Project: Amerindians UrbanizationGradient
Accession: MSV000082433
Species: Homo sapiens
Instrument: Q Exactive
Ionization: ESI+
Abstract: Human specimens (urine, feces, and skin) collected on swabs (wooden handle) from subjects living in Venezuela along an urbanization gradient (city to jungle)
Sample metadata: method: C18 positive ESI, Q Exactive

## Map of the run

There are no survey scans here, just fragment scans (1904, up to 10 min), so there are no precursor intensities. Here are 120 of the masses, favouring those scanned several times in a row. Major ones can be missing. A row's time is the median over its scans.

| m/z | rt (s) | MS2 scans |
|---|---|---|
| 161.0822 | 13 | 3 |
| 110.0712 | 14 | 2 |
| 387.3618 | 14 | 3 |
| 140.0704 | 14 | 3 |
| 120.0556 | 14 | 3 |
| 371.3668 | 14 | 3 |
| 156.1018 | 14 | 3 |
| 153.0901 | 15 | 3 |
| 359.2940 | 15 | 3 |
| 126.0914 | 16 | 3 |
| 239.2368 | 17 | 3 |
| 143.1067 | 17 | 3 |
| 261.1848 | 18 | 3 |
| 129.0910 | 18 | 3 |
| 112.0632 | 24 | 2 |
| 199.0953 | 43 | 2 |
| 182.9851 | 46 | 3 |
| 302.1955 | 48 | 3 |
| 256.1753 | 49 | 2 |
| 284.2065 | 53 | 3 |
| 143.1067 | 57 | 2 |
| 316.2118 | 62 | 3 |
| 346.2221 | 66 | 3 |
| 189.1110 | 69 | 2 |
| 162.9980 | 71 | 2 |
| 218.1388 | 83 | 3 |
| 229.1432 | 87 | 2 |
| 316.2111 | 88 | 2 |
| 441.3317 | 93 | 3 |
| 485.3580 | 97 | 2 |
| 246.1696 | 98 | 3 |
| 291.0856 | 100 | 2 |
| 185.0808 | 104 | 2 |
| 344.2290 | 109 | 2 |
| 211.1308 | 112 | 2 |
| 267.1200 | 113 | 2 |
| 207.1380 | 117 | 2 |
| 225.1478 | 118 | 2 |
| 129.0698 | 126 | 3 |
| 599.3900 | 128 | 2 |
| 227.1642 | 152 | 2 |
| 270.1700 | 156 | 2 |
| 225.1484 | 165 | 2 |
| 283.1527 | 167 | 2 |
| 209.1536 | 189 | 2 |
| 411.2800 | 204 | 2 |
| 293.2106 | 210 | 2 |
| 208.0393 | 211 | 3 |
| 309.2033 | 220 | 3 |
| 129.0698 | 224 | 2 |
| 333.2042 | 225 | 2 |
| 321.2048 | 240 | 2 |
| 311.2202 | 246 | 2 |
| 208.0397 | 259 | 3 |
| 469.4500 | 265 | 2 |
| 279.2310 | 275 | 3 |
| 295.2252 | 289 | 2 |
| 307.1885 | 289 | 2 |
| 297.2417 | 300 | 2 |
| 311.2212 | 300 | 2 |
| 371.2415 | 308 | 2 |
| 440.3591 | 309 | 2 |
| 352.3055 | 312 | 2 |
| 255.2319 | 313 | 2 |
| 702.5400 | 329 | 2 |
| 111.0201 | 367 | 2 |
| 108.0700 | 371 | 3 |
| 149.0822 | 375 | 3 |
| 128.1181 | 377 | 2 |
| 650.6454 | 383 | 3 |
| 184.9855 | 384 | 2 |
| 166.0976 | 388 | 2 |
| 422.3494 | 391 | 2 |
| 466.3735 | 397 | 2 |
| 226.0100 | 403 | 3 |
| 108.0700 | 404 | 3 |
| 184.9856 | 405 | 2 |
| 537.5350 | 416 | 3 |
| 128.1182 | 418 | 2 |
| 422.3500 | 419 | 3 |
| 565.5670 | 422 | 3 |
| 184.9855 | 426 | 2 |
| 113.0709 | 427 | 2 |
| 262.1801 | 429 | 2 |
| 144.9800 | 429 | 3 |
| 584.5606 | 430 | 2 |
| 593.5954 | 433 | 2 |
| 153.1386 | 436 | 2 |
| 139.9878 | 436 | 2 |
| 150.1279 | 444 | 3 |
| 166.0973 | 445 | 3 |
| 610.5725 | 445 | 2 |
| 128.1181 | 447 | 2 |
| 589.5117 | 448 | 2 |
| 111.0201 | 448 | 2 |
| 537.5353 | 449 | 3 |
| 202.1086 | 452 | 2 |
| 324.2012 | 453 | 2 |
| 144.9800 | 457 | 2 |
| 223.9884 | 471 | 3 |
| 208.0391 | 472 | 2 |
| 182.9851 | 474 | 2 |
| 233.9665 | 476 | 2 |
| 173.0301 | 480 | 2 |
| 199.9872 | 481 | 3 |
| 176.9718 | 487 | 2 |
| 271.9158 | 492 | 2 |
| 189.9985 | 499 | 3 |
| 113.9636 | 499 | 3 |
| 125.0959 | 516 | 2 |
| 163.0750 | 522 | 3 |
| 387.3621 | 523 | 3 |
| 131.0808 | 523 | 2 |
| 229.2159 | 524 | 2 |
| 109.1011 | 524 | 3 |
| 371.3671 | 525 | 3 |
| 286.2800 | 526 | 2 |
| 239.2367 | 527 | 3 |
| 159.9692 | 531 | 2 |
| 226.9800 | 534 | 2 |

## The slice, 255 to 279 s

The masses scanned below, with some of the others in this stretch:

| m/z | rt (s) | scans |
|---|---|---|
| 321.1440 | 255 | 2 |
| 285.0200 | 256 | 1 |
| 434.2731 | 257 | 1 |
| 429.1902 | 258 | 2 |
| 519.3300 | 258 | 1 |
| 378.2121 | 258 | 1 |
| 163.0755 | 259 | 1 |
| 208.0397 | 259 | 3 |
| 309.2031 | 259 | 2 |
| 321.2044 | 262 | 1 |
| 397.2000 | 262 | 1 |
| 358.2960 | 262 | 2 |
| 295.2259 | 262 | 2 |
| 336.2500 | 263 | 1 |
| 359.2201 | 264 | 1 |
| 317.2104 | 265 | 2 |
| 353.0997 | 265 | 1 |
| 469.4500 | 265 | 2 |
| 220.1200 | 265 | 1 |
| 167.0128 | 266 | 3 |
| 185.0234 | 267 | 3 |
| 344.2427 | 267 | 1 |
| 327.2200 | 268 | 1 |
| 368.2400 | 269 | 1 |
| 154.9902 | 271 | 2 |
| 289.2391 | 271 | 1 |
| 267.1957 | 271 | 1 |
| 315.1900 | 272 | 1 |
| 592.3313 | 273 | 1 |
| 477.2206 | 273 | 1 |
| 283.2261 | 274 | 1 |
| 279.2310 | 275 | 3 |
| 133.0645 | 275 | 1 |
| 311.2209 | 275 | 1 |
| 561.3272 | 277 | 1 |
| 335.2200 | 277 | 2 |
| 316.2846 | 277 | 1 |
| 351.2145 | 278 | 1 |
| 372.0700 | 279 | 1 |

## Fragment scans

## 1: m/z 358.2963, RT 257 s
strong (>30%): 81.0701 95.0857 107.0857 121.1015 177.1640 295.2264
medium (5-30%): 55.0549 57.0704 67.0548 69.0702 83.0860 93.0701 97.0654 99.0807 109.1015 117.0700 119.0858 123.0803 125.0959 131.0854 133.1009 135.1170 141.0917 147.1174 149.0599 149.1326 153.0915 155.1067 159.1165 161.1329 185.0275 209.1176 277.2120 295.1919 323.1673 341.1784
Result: Ion C20H40NO4+, likely [M+NH4]+ of C20H36O4; structure open. Confidence 0.74.
Peaks:
- 55.0549 C4H7+
- 57.0704 C4H9+
- 67.0548 C5H7+
- 69.0702 C5H9+
- 81.0701 C6H9+
- 83.0860 C6H11+
- 93.0701 C7H9+
- 95.0857 C7H11+
- 97.0654 C6H9O+
- 99.0807 C6H11O+
- 107.0857 C8H11+
- 109.1015 C8H13+
- 117.0700 C9H9+
- 119.0858 C9H11+
- 123.0803 C8H11O+
- 125.0959 C8H13O+
- 131.0854 C10H11+
- 133.1009 C10H13+
- 135.1170 C10H15+
- 141.0917 C8H13O2+
- 147.1174 C11H15+
- 149.0599 C9H9O2+
- 149.1326 C11H17+
- 153.0915 C9H13O2+
- 155.1067 C9H15O2+
- 159.1165 C12H15+
- 161.1329 C12H17+
- 177.1640 C13H21+
- 295.2264 C18H31O3+

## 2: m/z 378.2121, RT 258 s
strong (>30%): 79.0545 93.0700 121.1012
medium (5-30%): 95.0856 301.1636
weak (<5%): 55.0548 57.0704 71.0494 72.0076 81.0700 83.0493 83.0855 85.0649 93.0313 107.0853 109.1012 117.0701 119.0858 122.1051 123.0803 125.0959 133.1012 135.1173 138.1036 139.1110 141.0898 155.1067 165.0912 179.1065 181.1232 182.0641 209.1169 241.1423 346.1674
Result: Ion C17H32NO8+, likely [M+NH4]+ of C17H28O8; structure open. Confidence 0.96.
Chance of each structure for C17H28O8 [M+NH4]+:
- 0.21 4,6,8-triacetyloxynonan-2-yl acetate, CC(=O)OC(C)CC(CC(CC(C)OC(C)=O)OC(C)=O)OC(C)=O
- 0.14 [5-acetyloxy-3,3-bis(2-acetyloxyethyl)pentyl] acetate, CC(=O)OCCC(CCOC(C)=O)(CCOC(C)=O)CCOC(C)=O
- 0.06 [(2R,3R,4R,5S)-3,4,5-triacetyloxynonan-2-yl] acetate, CCCCC(OC(C)=O)C(OC(C)=O)C(OC(C)=O)C(C)OC(C)=O
- 0.59 none of these
Peaks:
- 55.0548 C4H7+
- 79.0545 C6H7+
- 93.0700 C7H9+
- 95.0856 C7H11+
- 301.1636 C15H25O6+ (C2H7NO2 lost)

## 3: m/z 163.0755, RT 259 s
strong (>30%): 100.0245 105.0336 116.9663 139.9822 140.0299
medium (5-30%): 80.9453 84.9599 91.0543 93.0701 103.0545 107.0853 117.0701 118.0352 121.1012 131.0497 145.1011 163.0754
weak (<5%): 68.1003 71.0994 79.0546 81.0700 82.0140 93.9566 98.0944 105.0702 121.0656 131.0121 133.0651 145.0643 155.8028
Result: Best ion formula, uncertain: C10H11O2+. A better scan would help confirm this. Much of the strong signal is not assigned to this ion.

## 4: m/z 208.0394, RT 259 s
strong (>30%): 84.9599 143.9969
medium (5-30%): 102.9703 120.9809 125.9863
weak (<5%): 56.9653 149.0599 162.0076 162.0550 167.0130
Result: Probably not a sample metabolite as such: calcium adduct ion, CaC7H10N3O2+. Confidence 0.80.

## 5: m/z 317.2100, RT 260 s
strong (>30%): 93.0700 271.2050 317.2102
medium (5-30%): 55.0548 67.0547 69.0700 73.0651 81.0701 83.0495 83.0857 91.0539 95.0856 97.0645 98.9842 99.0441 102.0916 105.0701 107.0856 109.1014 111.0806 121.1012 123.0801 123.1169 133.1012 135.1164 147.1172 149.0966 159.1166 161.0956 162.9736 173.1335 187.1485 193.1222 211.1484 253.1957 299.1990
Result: Ion C18H30NaO3+, likely [M+Na]+ of C18H30O3; structure open. Another ion of the same compound would help confirm this. Confidence 0.73.
Peaks:
- 55.0548 C4H7+
- 67.0547 C5H7+
- 69.0700 C5H9+
- 73.0651 C4H9O+
- 81.0701 C6H9+
- 83.0495 C5H7O+
- 83.0857 C6H11+
- 91.0539 C7H7+
- 93.0700 C7H9+
- 95.0856 C7H11+
- 97.0645 C6H9O+
- 99.0441 C5H7O2+
- 105.0701 C8H9+
- 107.0856 C8H11+
- 109.1014 C8H13+
- 111.0806 C7H11O+
- 123.0801 C8H11O+
- 123.1169 C9H15+
- 133.1012 C10H13+
- 135.1164 C10H15+
- 147.1172 C11H15+
- 149.0966 C10H13O+
- 159.1166 C12H15+
- 161.0956 C11H13O+
- 173.1335 C13H17+
- 187.1485 C14H19+
- 193.1222 C12H17O2+
- 211.1484 C16H19+
- 271.2050 C17H28NaO+ (CH2O2 lost)
- 299.1990 C18H28NaO2+ (H2O lost)
- 317.2102 C18H30NaO3+ (precursor)

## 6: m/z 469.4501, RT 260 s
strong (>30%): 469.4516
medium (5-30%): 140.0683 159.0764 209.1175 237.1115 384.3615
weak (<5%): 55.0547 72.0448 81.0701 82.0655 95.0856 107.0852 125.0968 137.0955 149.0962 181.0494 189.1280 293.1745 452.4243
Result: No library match. Formula: undetermined. Neutral losses: NH3 to 452.4243. Fragments with one fitting formula: 125.0968 C8H13O+, 107.0852 C8H11+, 95.0856 C7H11+, 82.0655 C5H8N+, 81.0701 C6H9+, 72.0448 C3H6NO+, 55.0547 C4H7+.

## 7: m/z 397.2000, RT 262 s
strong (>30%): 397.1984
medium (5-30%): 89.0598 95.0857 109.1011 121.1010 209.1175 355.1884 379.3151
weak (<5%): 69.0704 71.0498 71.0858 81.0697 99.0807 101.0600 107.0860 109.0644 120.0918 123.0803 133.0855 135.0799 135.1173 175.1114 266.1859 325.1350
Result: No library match. Tentative formulas, best first: C24H29O5+ 0.66. Assuming C24H29O5+: fragment formulas: 355.1884 C22H27O4+, 209.1175 C12H17O3+, 175.1114 C12H15O+, 135.1173 C10H15+, 135.0799 C9H11O+, 123.0803 C8H11O+, 109.1011 C8H13+, 109.0644 C7H9O+, 107.0860 C8H11+, 101.0600 C5H9O2+, 99.0807 C6H11O+, 95.0857 C7H11+, 81.0697 C6H9+, 71.0858 C5H11+, 71.0498 C4H7O+, 69.0704 C5H9+. Neutral losses: C2H2O to 355.1884.

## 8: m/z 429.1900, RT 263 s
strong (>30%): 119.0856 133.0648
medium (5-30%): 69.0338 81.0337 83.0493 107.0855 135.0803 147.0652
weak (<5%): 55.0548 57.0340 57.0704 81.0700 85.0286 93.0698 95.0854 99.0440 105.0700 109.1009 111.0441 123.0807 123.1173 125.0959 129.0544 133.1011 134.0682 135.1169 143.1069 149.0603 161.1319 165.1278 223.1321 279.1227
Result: The ion is C24H29O7+. Confidence 0.94.
Peaks:
- 69.0338 C4H5O+
- 81.0337 C5H5O+
- 83.0493 C5H7O+
- 99.0440 C5H7O2+
- 107.0855 C8H11+
- 111.0441 C6H7O2+
- 119.0856 C9H11+
- 129.0544 C6H9O3+
- 133.0648 C9H9O+
- 135.0803 C9H11O+
- 147.0652 C6H11O4+

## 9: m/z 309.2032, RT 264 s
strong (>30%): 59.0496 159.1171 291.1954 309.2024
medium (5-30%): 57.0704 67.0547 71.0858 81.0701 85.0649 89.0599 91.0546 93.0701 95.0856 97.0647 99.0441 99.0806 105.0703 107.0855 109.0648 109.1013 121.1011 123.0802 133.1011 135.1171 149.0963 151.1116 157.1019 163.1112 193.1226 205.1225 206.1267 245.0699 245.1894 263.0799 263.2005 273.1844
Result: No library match. Formula: undetermined. Fragments with one fitting formula: 109.1013 C8H13+, 107.0855 C8H11+, 105.0703 C8H9+, 95.0856 C7H11+, 93.0701 C7H9+, 91.0546 C7H7+, 89.0599 C4H9O2+, 81.0701 C6H9+, 71.0858 C5H11+, 67.0547 C5H7+, 59.0496 C3H7O+, 57.0704 C4H9+. Often a marker: 91.0546 (benzyl or tropylium), 89.0599 (polyethylene glycol unit); isomers are possible.

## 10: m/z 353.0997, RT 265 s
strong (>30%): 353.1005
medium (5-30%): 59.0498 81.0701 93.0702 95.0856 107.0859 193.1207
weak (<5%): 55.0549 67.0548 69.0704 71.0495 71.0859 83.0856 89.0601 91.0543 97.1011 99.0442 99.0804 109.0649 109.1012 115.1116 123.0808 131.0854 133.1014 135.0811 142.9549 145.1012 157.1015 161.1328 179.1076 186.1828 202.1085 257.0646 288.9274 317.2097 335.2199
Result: Best ion formula, uncertain: C18H18NaO6+. Confidence 0.82.
Peaks:
- 55.0549 C4H7+
- 59.0498 C3H7O+
- 67.0548 C5H7+
- 69.0704 C5H9+
- 71.0495 C4H7O+
- 71.0859 C5H11+
- 81.0701 C6H9+
- 83.0856 C6H11+
- 89.0601 C4H9O2+
- 91.0543 C7H7+
- 93.0702 C7H9+
- 95.0856 C7H11+
- 97.1011 C7H13+
- 99.0442 C5H7O2+
- 99.0804 C6H11O+
- 107.0859 C8H11+
- 109.0649 C7H9O+
- 109.1012 C8H13+
- 123.0808 C8H11O+
- 131.0854 C10H11+
- 133.1014 C10H13+
- 135.0811 C9H11O+
- 145.1012 C11H13+
- 157.1015 C12H13+
- 179.1076 C11H15O2+
- 353.1005 C18H18NaO6+ (precursor)

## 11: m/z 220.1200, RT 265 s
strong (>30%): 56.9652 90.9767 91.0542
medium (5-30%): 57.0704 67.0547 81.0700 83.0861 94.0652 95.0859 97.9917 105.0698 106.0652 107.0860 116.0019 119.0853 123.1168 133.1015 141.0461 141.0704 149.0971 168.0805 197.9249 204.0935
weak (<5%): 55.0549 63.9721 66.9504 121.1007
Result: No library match. Formula: undetermined. Fragments with one fitting formula: 149.0971 C10H13O+, 95.0859 C7H11+, 83.0861 C6H11+, 81.0700 C6H9+, 67.0547 C5H7+, 57.0704 C4H9+.

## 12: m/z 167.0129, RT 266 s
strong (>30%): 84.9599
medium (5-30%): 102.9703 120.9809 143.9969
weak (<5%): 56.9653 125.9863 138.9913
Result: Likely inorganic or metal-containing ion. Confidence 0.80.

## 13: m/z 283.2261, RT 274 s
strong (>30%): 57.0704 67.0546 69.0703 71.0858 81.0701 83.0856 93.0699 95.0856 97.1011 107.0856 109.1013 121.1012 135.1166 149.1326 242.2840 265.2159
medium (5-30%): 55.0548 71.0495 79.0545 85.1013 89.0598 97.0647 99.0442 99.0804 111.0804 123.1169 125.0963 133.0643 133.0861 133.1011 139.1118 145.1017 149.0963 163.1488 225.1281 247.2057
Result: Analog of FA 16:1; mass difference +27.9949, +CO. So [M+H]+ of C17H30O3. The link is tentative.
Peaks:
- 55.0548 C4H7+
- 57.0704 C4H9+
- 67.0546 C5H7+
- 69.0703 C5H9+
- 71.0495 C4H7O+
- 71.0858 C5H11+
- 79.0545 C6H7+
- 81.0701 C6H9+
- 83.0856 C6H11+
- 85.1013 C6H13+
- 93.0699 C7H9+
- 95.0856 C7H11+
- 97.0647 C6H9O+
- 97.1011 C7H13+
- 99.0442 C5H7O2+
- 99.0804 C6H11O+
- 107.0856 C8H11+
- 109.1013 C8H13+
- 111.0804 C7H11O+
- 123.1169 C9H15+
- 125.0963 C8H13O+
- 135.1166 C10H15+
- 139.1118 C9H15O+
- 149.0963 C10H13O+
- 149.1326 C11H17+
- 163.1488 C12H19+
- 247.2057 C17H27O+ (2 H2O lost)
- 265.2159 C17H29O2+ (H2O lost)

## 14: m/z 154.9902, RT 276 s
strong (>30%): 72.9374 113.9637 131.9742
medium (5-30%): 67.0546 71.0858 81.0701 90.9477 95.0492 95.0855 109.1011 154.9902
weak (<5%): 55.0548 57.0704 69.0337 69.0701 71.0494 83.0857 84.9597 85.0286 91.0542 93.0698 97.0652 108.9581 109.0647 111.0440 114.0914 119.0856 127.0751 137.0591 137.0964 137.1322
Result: Probably not a sample metabolite as such: iron adduct ion, FeC4H7N2O+. Confidence 0.96.

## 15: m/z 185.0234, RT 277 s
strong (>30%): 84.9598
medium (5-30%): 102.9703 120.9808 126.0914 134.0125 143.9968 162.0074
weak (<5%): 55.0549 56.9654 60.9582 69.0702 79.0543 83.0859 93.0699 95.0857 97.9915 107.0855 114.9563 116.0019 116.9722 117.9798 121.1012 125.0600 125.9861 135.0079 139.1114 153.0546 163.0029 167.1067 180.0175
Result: Probably not a sample metabolite as such: calcium adduct ion, CaC5H9N2O3+. Confidence 0.93.

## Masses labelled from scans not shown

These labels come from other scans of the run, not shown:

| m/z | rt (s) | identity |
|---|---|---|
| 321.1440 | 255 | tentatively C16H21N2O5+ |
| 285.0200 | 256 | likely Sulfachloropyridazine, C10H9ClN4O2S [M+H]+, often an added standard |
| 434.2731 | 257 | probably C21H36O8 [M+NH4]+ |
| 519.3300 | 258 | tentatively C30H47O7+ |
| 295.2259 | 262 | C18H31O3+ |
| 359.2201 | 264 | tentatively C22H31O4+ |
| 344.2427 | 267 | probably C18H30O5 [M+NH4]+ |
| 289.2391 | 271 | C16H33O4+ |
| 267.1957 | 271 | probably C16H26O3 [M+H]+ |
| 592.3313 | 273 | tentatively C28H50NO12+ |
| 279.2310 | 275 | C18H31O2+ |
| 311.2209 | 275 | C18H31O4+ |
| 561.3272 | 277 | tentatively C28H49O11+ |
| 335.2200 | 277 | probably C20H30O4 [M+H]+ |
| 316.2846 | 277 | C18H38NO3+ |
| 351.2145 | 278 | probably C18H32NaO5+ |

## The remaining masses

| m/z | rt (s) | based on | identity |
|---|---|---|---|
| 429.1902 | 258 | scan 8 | C24H29O7+ |
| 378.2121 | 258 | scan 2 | probably C17H28O8 [M+NH4]+ |
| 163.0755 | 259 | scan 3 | tentatively C10H11O2+ (the spectrum may be mixed) |
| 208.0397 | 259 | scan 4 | probably a calcium adduct ion |
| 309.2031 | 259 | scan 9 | unknown |
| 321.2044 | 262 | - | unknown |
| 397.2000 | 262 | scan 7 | unknown |
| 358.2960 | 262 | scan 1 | probably C20H36O4 [M+NH4]+ |
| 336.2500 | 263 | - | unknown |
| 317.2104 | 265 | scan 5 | probably C18H30O3 [M+Na]+ |
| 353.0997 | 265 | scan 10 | tentatively C18H18NaO6+ |
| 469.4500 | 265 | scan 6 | unknown |
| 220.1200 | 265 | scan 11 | unknown |
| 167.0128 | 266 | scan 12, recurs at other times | probably an inorganic or metal-containing ion (perhaps background, or a peak's tail) |
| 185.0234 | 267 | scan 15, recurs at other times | probably a calcium adduct ion (perhaps background, or a peak's tail) |
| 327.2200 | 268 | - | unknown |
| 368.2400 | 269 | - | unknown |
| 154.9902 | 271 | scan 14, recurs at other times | probably an iron adduct ion (perhaps background, or a peak's tail) |
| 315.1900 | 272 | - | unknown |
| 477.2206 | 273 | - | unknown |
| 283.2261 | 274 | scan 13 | probably C17H30O3 [M+H]+ |
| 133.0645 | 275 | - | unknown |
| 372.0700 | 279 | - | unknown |